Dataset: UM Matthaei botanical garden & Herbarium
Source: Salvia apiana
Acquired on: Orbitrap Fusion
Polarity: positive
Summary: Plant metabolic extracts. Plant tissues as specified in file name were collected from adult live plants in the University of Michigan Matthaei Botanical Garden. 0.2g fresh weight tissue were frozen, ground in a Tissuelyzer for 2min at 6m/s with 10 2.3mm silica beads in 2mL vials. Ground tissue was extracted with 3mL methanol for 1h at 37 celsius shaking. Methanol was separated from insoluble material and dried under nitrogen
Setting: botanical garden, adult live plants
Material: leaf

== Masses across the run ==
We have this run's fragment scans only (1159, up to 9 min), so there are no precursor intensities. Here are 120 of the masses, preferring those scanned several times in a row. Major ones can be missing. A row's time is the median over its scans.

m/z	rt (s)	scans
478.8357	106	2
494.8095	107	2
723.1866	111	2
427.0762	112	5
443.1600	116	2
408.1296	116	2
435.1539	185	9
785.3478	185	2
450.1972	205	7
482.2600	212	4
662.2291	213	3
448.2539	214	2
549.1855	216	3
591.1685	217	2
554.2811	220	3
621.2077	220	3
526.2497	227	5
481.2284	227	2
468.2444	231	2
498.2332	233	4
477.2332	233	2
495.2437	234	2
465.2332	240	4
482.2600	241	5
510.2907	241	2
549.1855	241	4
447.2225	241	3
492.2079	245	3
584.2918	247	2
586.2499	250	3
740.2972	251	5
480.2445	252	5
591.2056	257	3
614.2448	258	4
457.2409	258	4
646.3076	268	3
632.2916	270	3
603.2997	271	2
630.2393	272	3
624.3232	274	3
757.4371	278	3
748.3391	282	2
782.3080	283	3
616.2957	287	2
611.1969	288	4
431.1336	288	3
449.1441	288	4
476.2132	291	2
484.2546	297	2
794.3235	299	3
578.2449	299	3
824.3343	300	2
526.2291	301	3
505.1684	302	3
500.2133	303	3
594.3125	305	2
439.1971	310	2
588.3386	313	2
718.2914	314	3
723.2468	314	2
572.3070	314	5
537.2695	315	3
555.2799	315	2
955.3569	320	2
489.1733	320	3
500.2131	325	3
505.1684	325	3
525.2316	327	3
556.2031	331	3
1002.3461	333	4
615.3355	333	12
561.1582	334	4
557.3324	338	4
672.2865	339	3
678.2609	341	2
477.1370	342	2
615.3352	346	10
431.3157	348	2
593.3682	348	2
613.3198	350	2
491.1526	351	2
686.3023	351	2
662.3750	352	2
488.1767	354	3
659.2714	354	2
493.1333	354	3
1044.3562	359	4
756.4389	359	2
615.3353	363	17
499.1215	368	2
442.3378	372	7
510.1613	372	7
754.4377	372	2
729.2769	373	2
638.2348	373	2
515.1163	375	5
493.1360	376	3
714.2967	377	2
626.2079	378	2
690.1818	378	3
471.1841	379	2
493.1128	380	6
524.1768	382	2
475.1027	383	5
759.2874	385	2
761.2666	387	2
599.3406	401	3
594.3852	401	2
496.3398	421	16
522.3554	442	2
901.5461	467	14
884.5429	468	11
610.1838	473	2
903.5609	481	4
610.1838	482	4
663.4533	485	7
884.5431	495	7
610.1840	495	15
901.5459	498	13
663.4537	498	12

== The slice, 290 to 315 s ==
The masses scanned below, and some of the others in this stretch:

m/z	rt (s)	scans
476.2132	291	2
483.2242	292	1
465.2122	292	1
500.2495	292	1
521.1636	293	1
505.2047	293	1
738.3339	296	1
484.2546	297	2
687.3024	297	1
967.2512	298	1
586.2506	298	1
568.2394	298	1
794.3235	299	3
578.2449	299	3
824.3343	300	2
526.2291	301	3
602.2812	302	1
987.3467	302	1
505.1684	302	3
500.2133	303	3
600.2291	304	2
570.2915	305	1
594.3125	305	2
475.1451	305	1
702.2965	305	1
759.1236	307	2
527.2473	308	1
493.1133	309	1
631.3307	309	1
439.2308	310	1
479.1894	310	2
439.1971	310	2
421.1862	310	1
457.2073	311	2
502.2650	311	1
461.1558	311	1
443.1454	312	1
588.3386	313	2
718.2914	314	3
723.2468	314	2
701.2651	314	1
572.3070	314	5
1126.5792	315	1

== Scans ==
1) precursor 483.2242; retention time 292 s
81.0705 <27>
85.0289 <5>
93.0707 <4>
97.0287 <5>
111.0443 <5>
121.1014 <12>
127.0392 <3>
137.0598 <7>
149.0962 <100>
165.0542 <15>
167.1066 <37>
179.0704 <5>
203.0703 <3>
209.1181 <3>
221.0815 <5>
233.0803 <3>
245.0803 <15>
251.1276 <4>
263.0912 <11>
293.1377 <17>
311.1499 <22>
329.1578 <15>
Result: Ion formula probably C24H35O10+. This ion alone may not settle the call. Confidence 0.77.
Peak assignments: 81.0705 C6H9+; 85.0289 C4H5O2+; 97.0287 C5H5O2+; 111.0443 C6H7O2+; 121.1014 C9H13+; 137.0598 C8H9O2+; 149.0962 C10H13O+; 165.0542 C9H9O3+; 167.1066 C10H15O2+; 179.0704 C10H11O3+; 221.0815 C12H13O4+; 245.0803 C14H13O4+; 251.1276 C14H19O4+; 263.0912 C14H15O5+; 293.1377 C16H21O5+; 311.1499 C16H23O6+

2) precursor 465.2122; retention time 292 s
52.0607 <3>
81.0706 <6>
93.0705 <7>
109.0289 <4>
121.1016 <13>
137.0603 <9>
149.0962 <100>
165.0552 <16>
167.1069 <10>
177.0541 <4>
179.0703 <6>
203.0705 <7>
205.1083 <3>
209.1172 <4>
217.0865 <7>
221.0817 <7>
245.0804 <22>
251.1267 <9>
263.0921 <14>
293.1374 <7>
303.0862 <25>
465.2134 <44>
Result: Ion formula probably C24H33O9+. Confidence 0.79.
Peak assignments: 81.0706 C6H9+; 93.0705 C7H9+; 121.1016 C9H13+; 137.0603 C8H9O2+; 149.0962 C10H13O+; 165.0552 C9H9O3+; 167.1069 C10H15O2+; 177.0541 C10H9O3+; 179.0703 C10H11O3+; 203.0705 C12H11O3+; 217.0865 C13H13O3+; 221.0817 C12H13O4+; 245.0804 C14H13O4+; 251.1267 C14H19O4+; 263.0921 C14H15O5+; 293.1374 C16H21O5+; 303.0862 C16H15O6+; 465.2134 C24H33O9+ (precursor)

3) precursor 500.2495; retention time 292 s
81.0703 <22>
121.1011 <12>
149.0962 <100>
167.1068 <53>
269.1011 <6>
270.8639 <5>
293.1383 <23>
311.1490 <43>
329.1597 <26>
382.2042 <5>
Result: Ion C24H38NO10+, likely [M+NH4]+ of C24H34O10; structure open. Confidence 0.99.
Peak assignments: 81.0703 C6H9+; 121.1011 C9H13+; 149.0962 C10H13O+; 167.1068 C10H15O2+; 269.1011 C13H17O6+; 293.1383 C16H21O5+; 311.1490 C16H23O6+; 329.1597 C16H25O7+
Possible structures for C24H34O10 [M+NH4]+ (probability): CC(C)(O)C1CC=C(C(=O)OCC2OC(OCCc3ccc(O)c(O)c3)C(O)C(O)C2O)CC1 (in silico) (0.08); CC(C)C1(O)CCCC=C1C(=O)OCC1OC(OCCC2(O)C=CC(=O)C=C2)C(O)C(O)C1O (0.06); CC(C)(O)C1CC=C(C(=O)OCC2OC(OCCC3(O)C=CC(=O)C=C3)C(O)C(O)C2O)CC1 (0.06); none of these (0.80)

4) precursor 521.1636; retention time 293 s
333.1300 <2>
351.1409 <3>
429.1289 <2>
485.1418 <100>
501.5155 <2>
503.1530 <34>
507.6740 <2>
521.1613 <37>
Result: Ion formula probably C23H30NaO12+. Confidence 0.83.
Peak assignments: 503.1530 C23H28NaO11+ (loss of H2O); 521.1613 C23H30NaO12+ (precursor)

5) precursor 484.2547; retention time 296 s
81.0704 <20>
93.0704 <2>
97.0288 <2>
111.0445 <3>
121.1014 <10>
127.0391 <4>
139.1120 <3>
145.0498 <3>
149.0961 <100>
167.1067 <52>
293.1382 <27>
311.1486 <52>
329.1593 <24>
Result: Ion C24H38NO9+, likely [M+NH4]+ of C24H34O9; structure open. Confidence 0.99.
Peak assignments: 81.0704 C6H9+; 121.1014 C9H13+; 149.0961 C10H13O+; 167.1067 C10H15O2+; 293.1382 C16H21O5+; 311.1486 C16H23O6+; 329.1593 C16H25O7+

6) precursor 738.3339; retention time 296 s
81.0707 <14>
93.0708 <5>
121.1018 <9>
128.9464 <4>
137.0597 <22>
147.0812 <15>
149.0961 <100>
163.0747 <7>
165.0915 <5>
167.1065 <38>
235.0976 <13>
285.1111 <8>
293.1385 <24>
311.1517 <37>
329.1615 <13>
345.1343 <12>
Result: Candidate ion formulas, none certain: C36H52NO15+, score 0.57. Top candidate: [M+NH4]+ of C36H48O15. Assuming C36H52NO15+: fragment formulas: 345.1343 C19H21O6+, 293.1385 C16H21O5+, 285.1111 C17H17O4+, 235.0976 C13H15O4+, 167.1065 C10H15O2+, 165.0915 C10H13O2+, 163.0747 C10H11O2+, 149.0961 C10H13O+, 147.0812 C10H11O+, 137.0597 C8H9O2+, 121.1018 C9H13+, 93.0708 C7H9+, 81.0707 C6H9+.

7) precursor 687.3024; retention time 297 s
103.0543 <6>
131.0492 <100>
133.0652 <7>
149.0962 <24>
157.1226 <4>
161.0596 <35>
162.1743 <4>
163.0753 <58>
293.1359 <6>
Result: Fragments with one fitting formula: 149.0962 C10H13O+, 103.0543 C8H7+.

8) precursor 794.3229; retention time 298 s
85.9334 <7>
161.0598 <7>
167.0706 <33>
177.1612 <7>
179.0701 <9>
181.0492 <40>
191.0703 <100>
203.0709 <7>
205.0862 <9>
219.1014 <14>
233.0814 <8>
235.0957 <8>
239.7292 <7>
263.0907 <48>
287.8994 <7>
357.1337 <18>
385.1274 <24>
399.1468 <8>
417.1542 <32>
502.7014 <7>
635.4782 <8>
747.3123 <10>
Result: Ion C38H52NO17+, likely [M+NH4]+ of C38H48O17; structure open. Confidence 0.91.
Peak assignments: 161.0598 C10H9O2+; 167.0706 C9H11O3+; 179.0701 C10H11O3+; 181.0492 C9H9O4+; 191.0703 C11H11O3+; 203.0709 C12H11O3+; 205.0862 C12H13O3+; 219.1014 C13H15O3+; 233.0814 C13H13O4+; 235.0957 C13H15O4+; 263.0907 C14H15O5+; 357.1337 C20H21O6+; 385.1274 C21H21O7+; 417.1542 C22H25O8+

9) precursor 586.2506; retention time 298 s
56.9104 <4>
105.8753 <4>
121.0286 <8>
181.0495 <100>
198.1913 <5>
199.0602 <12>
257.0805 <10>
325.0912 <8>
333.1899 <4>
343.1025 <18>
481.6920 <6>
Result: Ion C27H40NO13+, likely [M+NH4]+ of C27H36O13; structure open. Confidence 0.97.
Peak assignments: 121.0286 C7H5O2+; 181.0495 C9H9O4+; 199.0602 C9H11O5+; 257.0805 C15H13O4+; 325.0912 C15H17O8+; 333.1899 C16H29O7+; 343.1025 C15H19O9+

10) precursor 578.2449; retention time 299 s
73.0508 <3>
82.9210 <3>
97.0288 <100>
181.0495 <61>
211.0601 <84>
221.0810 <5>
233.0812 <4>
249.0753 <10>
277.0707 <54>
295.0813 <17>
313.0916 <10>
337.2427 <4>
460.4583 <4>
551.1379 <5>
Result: Ion C25H40NO14+, likely [M+NH4]+ of C25H36O14; structure open. Confidence 0.96. Class: Tannins.
Peak assignments: 97.0288 C5H5O2+; 181.0495 C9H9O4+; 211.0601 C10H11O5+; 221.0810 C12H13O4+; 233.0812 C13H13O4+; 249.0753 C13H13O5+; 277.0707 C14H13O6+; 295.0813 C14H15O7+; 313.0916 C14H17O8+
Possible structures for C25H36O14 [M+NH4]+ (probability): COc1cc(C(=O)OCC2(O)COC(OCC3OC(OCC=C(C)C)C(O)C(O)C3O)C2O)cc(OC)c1O (in silico) (0.11); none of these (0.89)

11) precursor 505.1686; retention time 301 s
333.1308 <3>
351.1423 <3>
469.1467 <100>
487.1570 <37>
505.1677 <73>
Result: Ion formula probably C23H30NaO11+. Confidence 0.65.
Peak assignments: 487.1570 C23H28NaO10+ (loss of H2O); 505.1677 C23H30NaO11+ (precursor)

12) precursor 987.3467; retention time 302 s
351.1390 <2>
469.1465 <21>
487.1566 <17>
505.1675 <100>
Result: Ion C46H60NaO22+, likely [2M+Na]+ of C23H30O11; structure open. This ion alone may not settle the call. Confidence 0.93.
Peak assignments: 469.1465 C23H26NaO9+; 505.1675 C23H30NaO11+

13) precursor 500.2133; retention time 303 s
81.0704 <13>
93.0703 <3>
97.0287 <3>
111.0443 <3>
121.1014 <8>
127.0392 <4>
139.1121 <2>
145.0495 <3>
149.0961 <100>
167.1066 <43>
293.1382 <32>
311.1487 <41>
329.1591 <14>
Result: Appears at about the same time as scan 12, and the two masses fit one molecule, C23H30O11, as [2M+Na]+ there and [M+NH4]+ here. So this ion is probably C23H34NO11+.
Peak assignments: 81.0704 C6H9+; 121.1014 C9H13+; 149.0961 C10H13O+; 167.1066 C10H15O2+; 293.1382 C16H21O5+; 311.1487 C16H23O6+; 329.1591 C16H25O7+

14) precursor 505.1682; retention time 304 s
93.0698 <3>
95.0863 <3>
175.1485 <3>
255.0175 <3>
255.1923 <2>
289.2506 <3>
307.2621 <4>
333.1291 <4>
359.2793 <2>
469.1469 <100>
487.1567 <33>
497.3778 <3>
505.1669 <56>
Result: Elutes with scan 12, and the two masses fit one molecule, C23H30O11, as [2M+Na]+ there and [M+Na]+ here. So this ion is probably C23H30NaO11+.
Peak assignments: 487.1567 C23H28NaO10+ (loss of H2O); 505.1669 C23H30NaO11+ (precursor)

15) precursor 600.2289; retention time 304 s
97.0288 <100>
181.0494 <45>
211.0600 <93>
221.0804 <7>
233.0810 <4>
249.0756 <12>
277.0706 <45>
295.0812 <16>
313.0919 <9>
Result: Ion C27H38NO14+, likely [M+NH4]+ of C27H34O14; structure open. Confidence 0.99. Class: Tannins.
Peak assignments: 97.0288 C5H5O2+; 181.0494 C9H9O4+; 211.0600 C10H11O5+; 221.0804 C12H13O4+; 233.0810 C13H13O4+; 249.0756 C13H13O5+; 277.0706 C14H13O6+; 295.0812 C14H15O7+; 313.0919 C14H17O8+
Possible structures for C27H34O14 [M+NH4]+ (probability): COc1cc(C(=O)OCC2(O)COC(OC3C(OCc4ccccc4)OC(CO)C(O)C3O)C2O)cc(OC)c1O (0.18); none of these (0.82)

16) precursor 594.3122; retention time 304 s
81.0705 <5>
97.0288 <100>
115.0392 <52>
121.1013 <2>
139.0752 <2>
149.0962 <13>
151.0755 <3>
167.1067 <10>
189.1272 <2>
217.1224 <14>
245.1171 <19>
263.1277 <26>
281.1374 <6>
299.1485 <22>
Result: Ion C27H48NO13+, likely [M+NH4]+ of C27H44O13; structure open. Confidence 0.97.
Peak assignments: 81.0705 C6H9+; 97.0288 C5H5O2+; 115.0392 C5H7O3+; 149.0962 C10H13O+; 167.1067 C10H15O2+; 217.1224 C14H17O2+; 245.1171 C15H17O3+; 263.1277 C15H19O4+; 281.1374 C15H21O5+; 299.1485 C15H23O6+

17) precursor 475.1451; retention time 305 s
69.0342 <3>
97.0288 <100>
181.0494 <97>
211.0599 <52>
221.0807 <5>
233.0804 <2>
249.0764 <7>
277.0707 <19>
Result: Ion formula C20H27O13+; adduct and structure open. Confidence 0.98. Class: Tannins.
Peak assignments: 97.0288 C5H5O2+; 181.0494 C9H9O4+; 211.0599 C10H11O5+; 221.0807 C12H13O4+; 249.0764 C13H13O5+; 277.0707 C14H13O6+

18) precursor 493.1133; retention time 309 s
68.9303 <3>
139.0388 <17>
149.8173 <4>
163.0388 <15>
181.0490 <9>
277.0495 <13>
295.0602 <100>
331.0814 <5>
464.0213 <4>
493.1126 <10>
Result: Ion formula probably C26H21O10+. Possibly formed in the source. Confidence 0.88.
Peak assignments: 139.0388 C7H7O3+; 163.0388 C9H7O3+; 181.0490 C9H9O4+; 277.0495 C17H9O4+; 295.0602 C17H11O5+; 331.0814 C17H15O7+; 493.1126 C26H21O10+ (precursor)

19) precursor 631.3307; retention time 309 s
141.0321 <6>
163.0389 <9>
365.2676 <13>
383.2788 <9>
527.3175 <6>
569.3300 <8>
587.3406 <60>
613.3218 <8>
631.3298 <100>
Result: Ion C29H52NaO13+, likely [M+Na]+ of C29H52O13; structure open. Confidence 0.80.
Peak assignments: 163.0389 C9H7O3+; 527.3175 C26H48NaO9+; 569.3300 C28H50NaO10+ (loss of CH2O3); 587.3406 C28H52NaO11+ (loss of CO2); 613.3218 C29H50NaO12+ (loss of H2O); 631.3298 C29H52NaO13+ (precursor)

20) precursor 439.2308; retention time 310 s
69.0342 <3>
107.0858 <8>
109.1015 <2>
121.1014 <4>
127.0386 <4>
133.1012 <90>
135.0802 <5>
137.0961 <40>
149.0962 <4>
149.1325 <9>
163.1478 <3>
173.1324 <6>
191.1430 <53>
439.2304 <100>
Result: Ion C21H36NaO8+, likely [M+Na]+ of C21H36O8; structure open. Confidence 0.94.
Peak assignments: 107.0858 C8H11+; 121.1014 C9H13+; 127.0386 C6H7O3+; 133.1012 C10H13+; 135.0802 C9H11O+; 137.0961 C9H13O+; 149.0962 C10H13O+; 149.1325 C11H17+; 173.1324 C13H17+; 191.1430 C13H19O+; 439.2304 C21H36NaO8+ (precursor)

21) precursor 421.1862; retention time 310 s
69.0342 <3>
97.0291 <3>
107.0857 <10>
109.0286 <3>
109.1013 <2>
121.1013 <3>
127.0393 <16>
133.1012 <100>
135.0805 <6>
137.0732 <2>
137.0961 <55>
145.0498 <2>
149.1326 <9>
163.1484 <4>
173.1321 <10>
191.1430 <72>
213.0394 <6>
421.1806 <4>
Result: Ion formula C22H29O8+; adduct and structure open. Confidence 0.93.
Peak assignments: 107.0857 C8H11+; 127.0393 C6H7O3+; 133.1012 C10H13+; 135.0805 C9H11O+; 137.0961 C9H13O+; 149.1326 C11H17+; 173.1321 C13H17+; 191.1430 C13H19O+; 213.0394 C9H9O6+

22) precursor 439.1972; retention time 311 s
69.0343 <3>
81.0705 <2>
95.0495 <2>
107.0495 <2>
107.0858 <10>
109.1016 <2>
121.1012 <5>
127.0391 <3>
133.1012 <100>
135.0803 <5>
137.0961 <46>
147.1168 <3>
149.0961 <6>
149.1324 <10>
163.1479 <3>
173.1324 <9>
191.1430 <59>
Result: Ion formula C22H31O9+; adduct and structure open. Confidence 0.94.
Peak assignments: 107.0858 C8H11+; 121.1012 C9H13+; 133.1012 C10H13+; 135.0803 C9H11O+; 137.0961 C9H13O+; 149.0961 C10H13O+; 149.1324 C11H17+; 173.1324 C13H17+; 191.1430 C13H19O+

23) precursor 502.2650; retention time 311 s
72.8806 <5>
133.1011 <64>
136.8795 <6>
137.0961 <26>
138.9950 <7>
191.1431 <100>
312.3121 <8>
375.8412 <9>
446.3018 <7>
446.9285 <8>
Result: Ion C24H40NO10+, likely [M+NH4]+ of C24H36O10; structure open. Confidence 0.95. Class: Fatty Acyls.
Peak assignments: 133.1011 C10H13+; 137.0961 C9H13O+; 191.1431 C13H19O+

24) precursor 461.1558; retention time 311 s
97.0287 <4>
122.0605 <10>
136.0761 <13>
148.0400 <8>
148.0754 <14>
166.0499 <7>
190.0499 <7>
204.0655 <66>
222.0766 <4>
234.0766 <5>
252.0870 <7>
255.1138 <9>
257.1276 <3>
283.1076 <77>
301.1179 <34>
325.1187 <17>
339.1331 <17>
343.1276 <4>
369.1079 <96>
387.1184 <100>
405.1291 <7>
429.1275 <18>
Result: Ion C22H25N2O9+, likely [M+H]+ of C22H24N2O9; structure open. Confidence 0.77.
Peak assignments: 122.0605 C7H8NO+; 136.0761 C8H10NO+; 148.0400 C8H6NO2+; 148.0754 C9H10NO+; 166.0499 C8H8NO3+; 190.0499 C10H8NO3+; 204.0655 C11H10NO3+; 222.0766 C11H12NO4+; 234.0766 C12H12NO4+; 252.0870 C12H14NO5+; 255.1138 C15H15N2O2+; 283.1076 C16H15N2O3+; 301.1179 C16H17N2O4+; 325.1187 C18H17N2O4+; 339.1331 C19H19N2O4+; 343.1276 C18H19N2O5+; 369.1079 C19H17N2O6+ (loss of C3H8O3); 387.1184 C19H19N2O7+ (loss of C3H6O2); 405.1291 C19H21N2O8+ (loss of C3H4O); 429.1275 C21H21N2O8+ (loss of CH4O)

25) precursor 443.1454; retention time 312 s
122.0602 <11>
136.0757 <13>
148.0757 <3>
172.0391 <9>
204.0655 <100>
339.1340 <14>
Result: Ion formula probably C22H23N2O8+. This ion alone may not settle the call. Confidence 0.76.
Peak assignments: 122.0602 C7H8NO+; 136.0757 C8H10NO+; 172.0391 C10H6NO2+; 204.0655 C11H10NO3+; 339.1340 C19H19N2O4+

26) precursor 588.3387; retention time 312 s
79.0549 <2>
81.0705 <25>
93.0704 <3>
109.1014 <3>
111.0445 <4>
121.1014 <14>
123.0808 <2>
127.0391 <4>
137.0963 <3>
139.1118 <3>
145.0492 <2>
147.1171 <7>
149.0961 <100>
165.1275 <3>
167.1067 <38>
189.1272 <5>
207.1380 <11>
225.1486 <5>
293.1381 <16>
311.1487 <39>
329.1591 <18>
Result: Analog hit: Cuniloside | CC(C)(O)C1CC=C(C(=O)OCC2OC(OC(=O)C3=CCC(C(C)(C)O)CC3)C(O)C(O)C2O)CC1 | [M+NH4]+ | delta +58.0419 | +C3H6O. That gives C29H46O11 ([M+NH4]+). The formula is firmer than the structure.
Peak assignments: 79.0549 C6H7+; 81.0705 C6H9+; 93.0704 C7H9+; 111.0445 C6H7O2+; 121.1014 C9H13+; 123.0808 C8H11O+; 127.0391 C6H7O3+; 137.0963 C9H13O+; 139.1118 C9H15O+; 145.0492 C6H9O4+; 149.0961 C10H13O+; 165.1275 C11H17O+; 167.1067 C10H15O2+; 189.1272 C13H17O+; 207.1380 C13H19O2+; 225.1486 C13H21O3+; 293.1381 C16H21O5+; 311.1487 C16H23O6+; 329.1591 C16H25O7+

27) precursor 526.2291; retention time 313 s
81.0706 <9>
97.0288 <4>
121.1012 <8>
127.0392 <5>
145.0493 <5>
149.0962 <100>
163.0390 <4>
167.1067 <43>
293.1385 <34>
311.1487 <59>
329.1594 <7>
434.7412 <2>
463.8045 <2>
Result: Ion C25H36NO11+, likely [M+NH4]+ of C25H32O11; structure open. Confidence 0.99.
Peak assignments: 81.0706 C6H9+; 121.1012 C9H13+; 127.0392 C6H7O3+; 145.0493 C6H9O4+; 149.0962 C10H13O+; 163.0390 C9H7O3+; 167.1067 C10H15O2+; 293.1385 C16H21O5+; 311.1487 C16H23O6+; 329.1594 C16H25O7+

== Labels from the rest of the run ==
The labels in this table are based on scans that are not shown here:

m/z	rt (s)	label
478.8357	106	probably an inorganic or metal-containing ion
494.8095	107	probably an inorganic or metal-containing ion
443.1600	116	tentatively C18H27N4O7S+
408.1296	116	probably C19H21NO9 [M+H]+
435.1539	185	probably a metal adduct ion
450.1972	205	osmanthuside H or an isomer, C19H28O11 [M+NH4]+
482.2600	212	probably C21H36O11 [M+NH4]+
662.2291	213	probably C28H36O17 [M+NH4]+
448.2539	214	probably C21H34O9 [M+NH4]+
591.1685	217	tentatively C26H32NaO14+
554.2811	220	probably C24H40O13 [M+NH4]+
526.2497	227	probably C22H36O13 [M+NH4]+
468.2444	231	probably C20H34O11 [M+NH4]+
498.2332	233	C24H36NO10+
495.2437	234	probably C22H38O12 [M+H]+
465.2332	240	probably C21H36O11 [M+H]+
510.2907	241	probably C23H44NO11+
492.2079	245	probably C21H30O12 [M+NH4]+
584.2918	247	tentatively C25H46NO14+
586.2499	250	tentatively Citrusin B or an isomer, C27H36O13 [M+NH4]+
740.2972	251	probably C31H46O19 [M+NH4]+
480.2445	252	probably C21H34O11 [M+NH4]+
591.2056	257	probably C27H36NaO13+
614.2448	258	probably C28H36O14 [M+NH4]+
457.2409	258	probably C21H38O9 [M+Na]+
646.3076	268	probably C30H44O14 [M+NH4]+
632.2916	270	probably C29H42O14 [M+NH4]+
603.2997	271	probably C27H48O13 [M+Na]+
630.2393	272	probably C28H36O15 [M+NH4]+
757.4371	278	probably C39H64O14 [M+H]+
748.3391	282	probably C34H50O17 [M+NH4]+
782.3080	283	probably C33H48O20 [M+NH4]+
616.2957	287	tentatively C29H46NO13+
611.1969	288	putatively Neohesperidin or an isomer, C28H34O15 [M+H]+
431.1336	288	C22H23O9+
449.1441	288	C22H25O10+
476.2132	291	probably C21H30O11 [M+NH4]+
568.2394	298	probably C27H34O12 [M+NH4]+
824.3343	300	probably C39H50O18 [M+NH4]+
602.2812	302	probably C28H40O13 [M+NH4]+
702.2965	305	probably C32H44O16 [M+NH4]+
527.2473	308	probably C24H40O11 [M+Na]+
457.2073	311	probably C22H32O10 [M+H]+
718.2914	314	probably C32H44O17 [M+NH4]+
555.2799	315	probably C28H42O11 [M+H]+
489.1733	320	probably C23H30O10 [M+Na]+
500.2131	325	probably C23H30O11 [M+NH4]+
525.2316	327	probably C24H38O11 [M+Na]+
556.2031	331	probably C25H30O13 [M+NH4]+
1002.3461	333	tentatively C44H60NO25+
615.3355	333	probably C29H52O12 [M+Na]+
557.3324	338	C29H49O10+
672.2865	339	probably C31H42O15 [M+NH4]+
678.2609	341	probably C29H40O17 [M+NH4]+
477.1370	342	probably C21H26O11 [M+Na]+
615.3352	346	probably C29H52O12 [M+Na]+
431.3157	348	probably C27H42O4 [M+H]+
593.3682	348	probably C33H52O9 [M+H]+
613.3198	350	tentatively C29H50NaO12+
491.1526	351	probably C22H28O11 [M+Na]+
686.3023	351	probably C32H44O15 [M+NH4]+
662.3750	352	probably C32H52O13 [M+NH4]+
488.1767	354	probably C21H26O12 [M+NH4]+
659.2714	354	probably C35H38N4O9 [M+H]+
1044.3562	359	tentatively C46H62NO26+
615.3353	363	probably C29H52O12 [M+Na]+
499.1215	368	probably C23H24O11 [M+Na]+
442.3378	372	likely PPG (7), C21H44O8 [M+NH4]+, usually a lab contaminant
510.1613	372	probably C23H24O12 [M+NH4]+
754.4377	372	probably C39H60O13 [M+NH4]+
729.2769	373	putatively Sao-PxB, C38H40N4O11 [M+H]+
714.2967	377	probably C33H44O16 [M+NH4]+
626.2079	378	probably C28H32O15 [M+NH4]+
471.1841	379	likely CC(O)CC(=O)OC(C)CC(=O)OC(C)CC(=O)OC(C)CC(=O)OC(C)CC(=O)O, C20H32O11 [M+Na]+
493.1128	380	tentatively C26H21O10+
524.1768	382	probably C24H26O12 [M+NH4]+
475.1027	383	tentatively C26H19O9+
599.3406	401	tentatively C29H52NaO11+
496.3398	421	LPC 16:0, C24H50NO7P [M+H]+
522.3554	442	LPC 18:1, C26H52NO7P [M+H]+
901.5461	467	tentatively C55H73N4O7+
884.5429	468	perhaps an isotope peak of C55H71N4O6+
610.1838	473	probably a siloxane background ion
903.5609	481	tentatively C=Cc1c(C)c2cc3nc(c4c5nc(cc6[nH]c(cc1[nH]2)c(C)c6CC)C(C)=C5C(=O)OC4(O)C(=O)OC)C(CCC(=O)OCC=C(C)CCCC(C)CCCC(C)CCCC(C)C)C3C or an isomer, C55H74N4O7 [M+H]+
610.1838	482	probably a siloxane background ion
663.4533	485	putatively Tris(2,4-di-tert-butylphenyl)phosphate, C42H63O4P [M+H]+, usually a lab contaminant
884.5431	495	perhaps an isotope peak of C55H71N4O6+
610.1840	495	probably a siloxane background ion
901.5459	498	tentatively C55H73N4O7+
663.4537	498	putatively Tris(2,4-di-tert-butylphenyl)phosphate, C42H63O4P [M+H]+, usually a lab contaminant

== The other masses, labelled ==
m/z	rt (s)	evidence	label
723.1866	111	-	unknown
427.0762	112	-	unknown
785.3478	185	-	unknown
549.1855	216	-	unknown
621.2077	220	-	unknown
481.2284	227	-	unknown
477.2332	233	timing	probably [M+H-H2O]+ of the molecule that gives 495.2437 (C22H38O12)
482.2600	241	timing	probably [M+NH4]+ of the molecule that gives 465.2332 (C21H36O11)
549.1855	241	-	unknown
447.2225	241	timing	probably [M+H-H2O]+ of the molecule that gives 465.2332 (C21H36O11)
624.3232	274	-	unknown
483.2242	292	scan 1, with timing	probably [M+H]+ of the molecule that gives 500.2495 (C24H34O10)
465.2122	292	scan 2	tentatively C24H33O9+
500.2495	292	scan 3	probably C24H34O10 [M+NH4]+
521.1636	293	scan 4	tentatively C23H30NaO12+
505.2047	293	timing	probably [M+Na]+ of the molecule that gives 500.2495 (C24H34O10)
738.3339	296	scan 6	unknown
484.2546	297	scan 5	probably C24H34O9 [M+NH4]+
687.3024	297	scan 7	unknown
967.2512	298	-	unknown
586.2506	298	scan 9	probably C27H36O13 [M+NH4]+
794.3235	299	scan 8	probably C38H48O17 [M+NH4]+
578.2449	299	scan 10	probably C25H36O14 [M+NH4]+
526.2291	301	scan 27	probably C25H32O11 [M+NH4]+
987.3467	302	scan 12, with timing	probably [2M+Na]+ of the molecule that gives 500.2133 (C23H30O11)
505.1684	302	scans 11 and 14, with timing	probably [M+Na]+ of the molecule that gives 500.2133 (C23H30O11)
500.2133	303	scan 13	probably C23H30O11 [M+NH4]+
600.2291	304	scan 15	probably C27H34O14 [M+NH4]+
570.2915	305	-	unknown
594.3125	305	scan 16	probably C27H44O13 [M+NH4]+
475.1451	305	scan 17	C20H27O13+
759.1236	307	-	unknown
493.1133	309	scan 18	tentatively C26H21O10+
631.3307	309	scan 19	probably C29H52O13 [M+Na]+
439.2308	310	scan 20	probably C21H36O8 [M+Na]+
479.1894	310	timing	probably [M+Na]+ of the molecule that gives 457.2073 (C22H32O10)
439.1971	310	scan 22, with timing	probably [M+H-H2O]+ of the molecule that gives 457.2073 (C22H32O10)
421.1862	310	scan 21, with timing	probably [M+H-2H2O]+ of the molecule that gives 457.2073 (C22H32O10)
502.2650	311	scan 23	probably C24H36O10 [M+NH4]+
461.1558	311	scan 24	probably C22H24N2O9 [M+H]+
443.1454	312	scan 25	tentatively C22H23N2O8+
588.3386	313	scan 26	probably C29H46O11 [M+NH4]+
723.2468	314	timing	probably [M+Na]+ of the molecule that gives 718.2914 (C32H44O17)
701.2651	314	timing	probably [M+H]+ of the molecule that gives 718.2914 (C32H44O17)
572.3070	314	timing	probably [M+NH4]+ of the molecule that gives 555.2799 (C28H42O11)
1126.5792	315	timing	probably [2M+NH4]+ of the molecule that gives 555.2799 (C28H42O11)
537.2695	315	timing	probably [M+H-H2O]+ of the molecule that gives 555.2799 (C28H42O11)
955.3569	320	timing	probably [2M+Na]+ of the molecule that gives 489.1733 (C23H30O10)
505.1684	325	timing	probably [M+Na]+ of the molecule that gives 500.2131 (C23H30O11)
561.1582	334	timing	probably [M+Na]+ of the molecule that gives 556.2031 (C25H30O13)
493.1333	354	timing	probably [M+Na]+ of the molecule that gives 488.1767 (C21H26O12)
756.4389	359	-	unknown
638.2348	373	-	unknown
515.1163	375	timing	probably [M+Na]+ of the molecule that gives 510.1613 (C23H24O12)
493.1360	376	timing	probably [M+H]+ of the molecule that gives 510.1613 (C23H24O12)
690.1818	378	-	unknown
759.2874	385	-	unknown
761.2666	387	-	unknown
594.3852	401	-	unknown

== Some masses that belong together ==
- At 234 s, 2 masses probably come from one molecule, C22H38O12: 495.2437 [M+H]+ and 477.2332 [M+H-H2O]+.
- At 240 s, 3 masses probably come from one molecule, C21H36O11: 465.2332 [M+H]+, 482.2600 [M+NH4]+ and 447.2225 [M+H-H2O]+.
- At 292 s, 3 masses probably come from one molecule, C24H34O10: 500.2495 [M+NH4]+, 483.2242 [M+H]+ and 505.2047 [M+Na]+.
- At 303 s, 3 masses probably come from one molecule, C23H30O11: 500.2133 [M+NH4]+, 505.1684 [M+Na]+ and 987.3467 [2M+Na]+.
- At 311 s, 4 masses probably come from one molecule, C22H32O10: 457.2073 [M+H]+, 479.1894 [M+Na]+, 439.1971 [M+H-H2O]+ and 421.1862 [M+H-2H2O]+.
- At 314 s, 3 masses probably come from one molecule, C32H44O17: 718.2914 [M+NH4]+, 701.2651 [M+H]+ and 723.2468 [M+Na]+.
- At 315 s, 4 masses probably come from one molecule, C28H42O11: 555.2799 [M+H]+, 572.3070 [M+NH4]+, 537.2695 [M+H-H2O]+ and 1126.5792 [2M+NH4]+.
- At 320 s, 2 masses probably come from one molecule, C23H30O10: 489.1733 [M+Na]+ and 955.3569 [2M+Na]+.
- At 325 s, 2 masses probably come from one molecule, C23H30O11: 500.2131 [M+NH4]+ and 505.1684 [M+Na]+.
- At 331 s, 2 masses probably come from one molecule, C25H30O13: 556.2031 [M+NH4]+ and 561.1582 [M+Na]+.
- At 354 s, 2 masses probably come from one molecule, C21H26O12: 488.1767 [M+NH4]+ and 493.1333 [M+Na]+.
- At 372 s, 3 masses probably come from one molecule, C23H24O12: 510.1613 [M+NH4]+, 493.1360 [M+H]+ and 515.1163 [M+Na]+.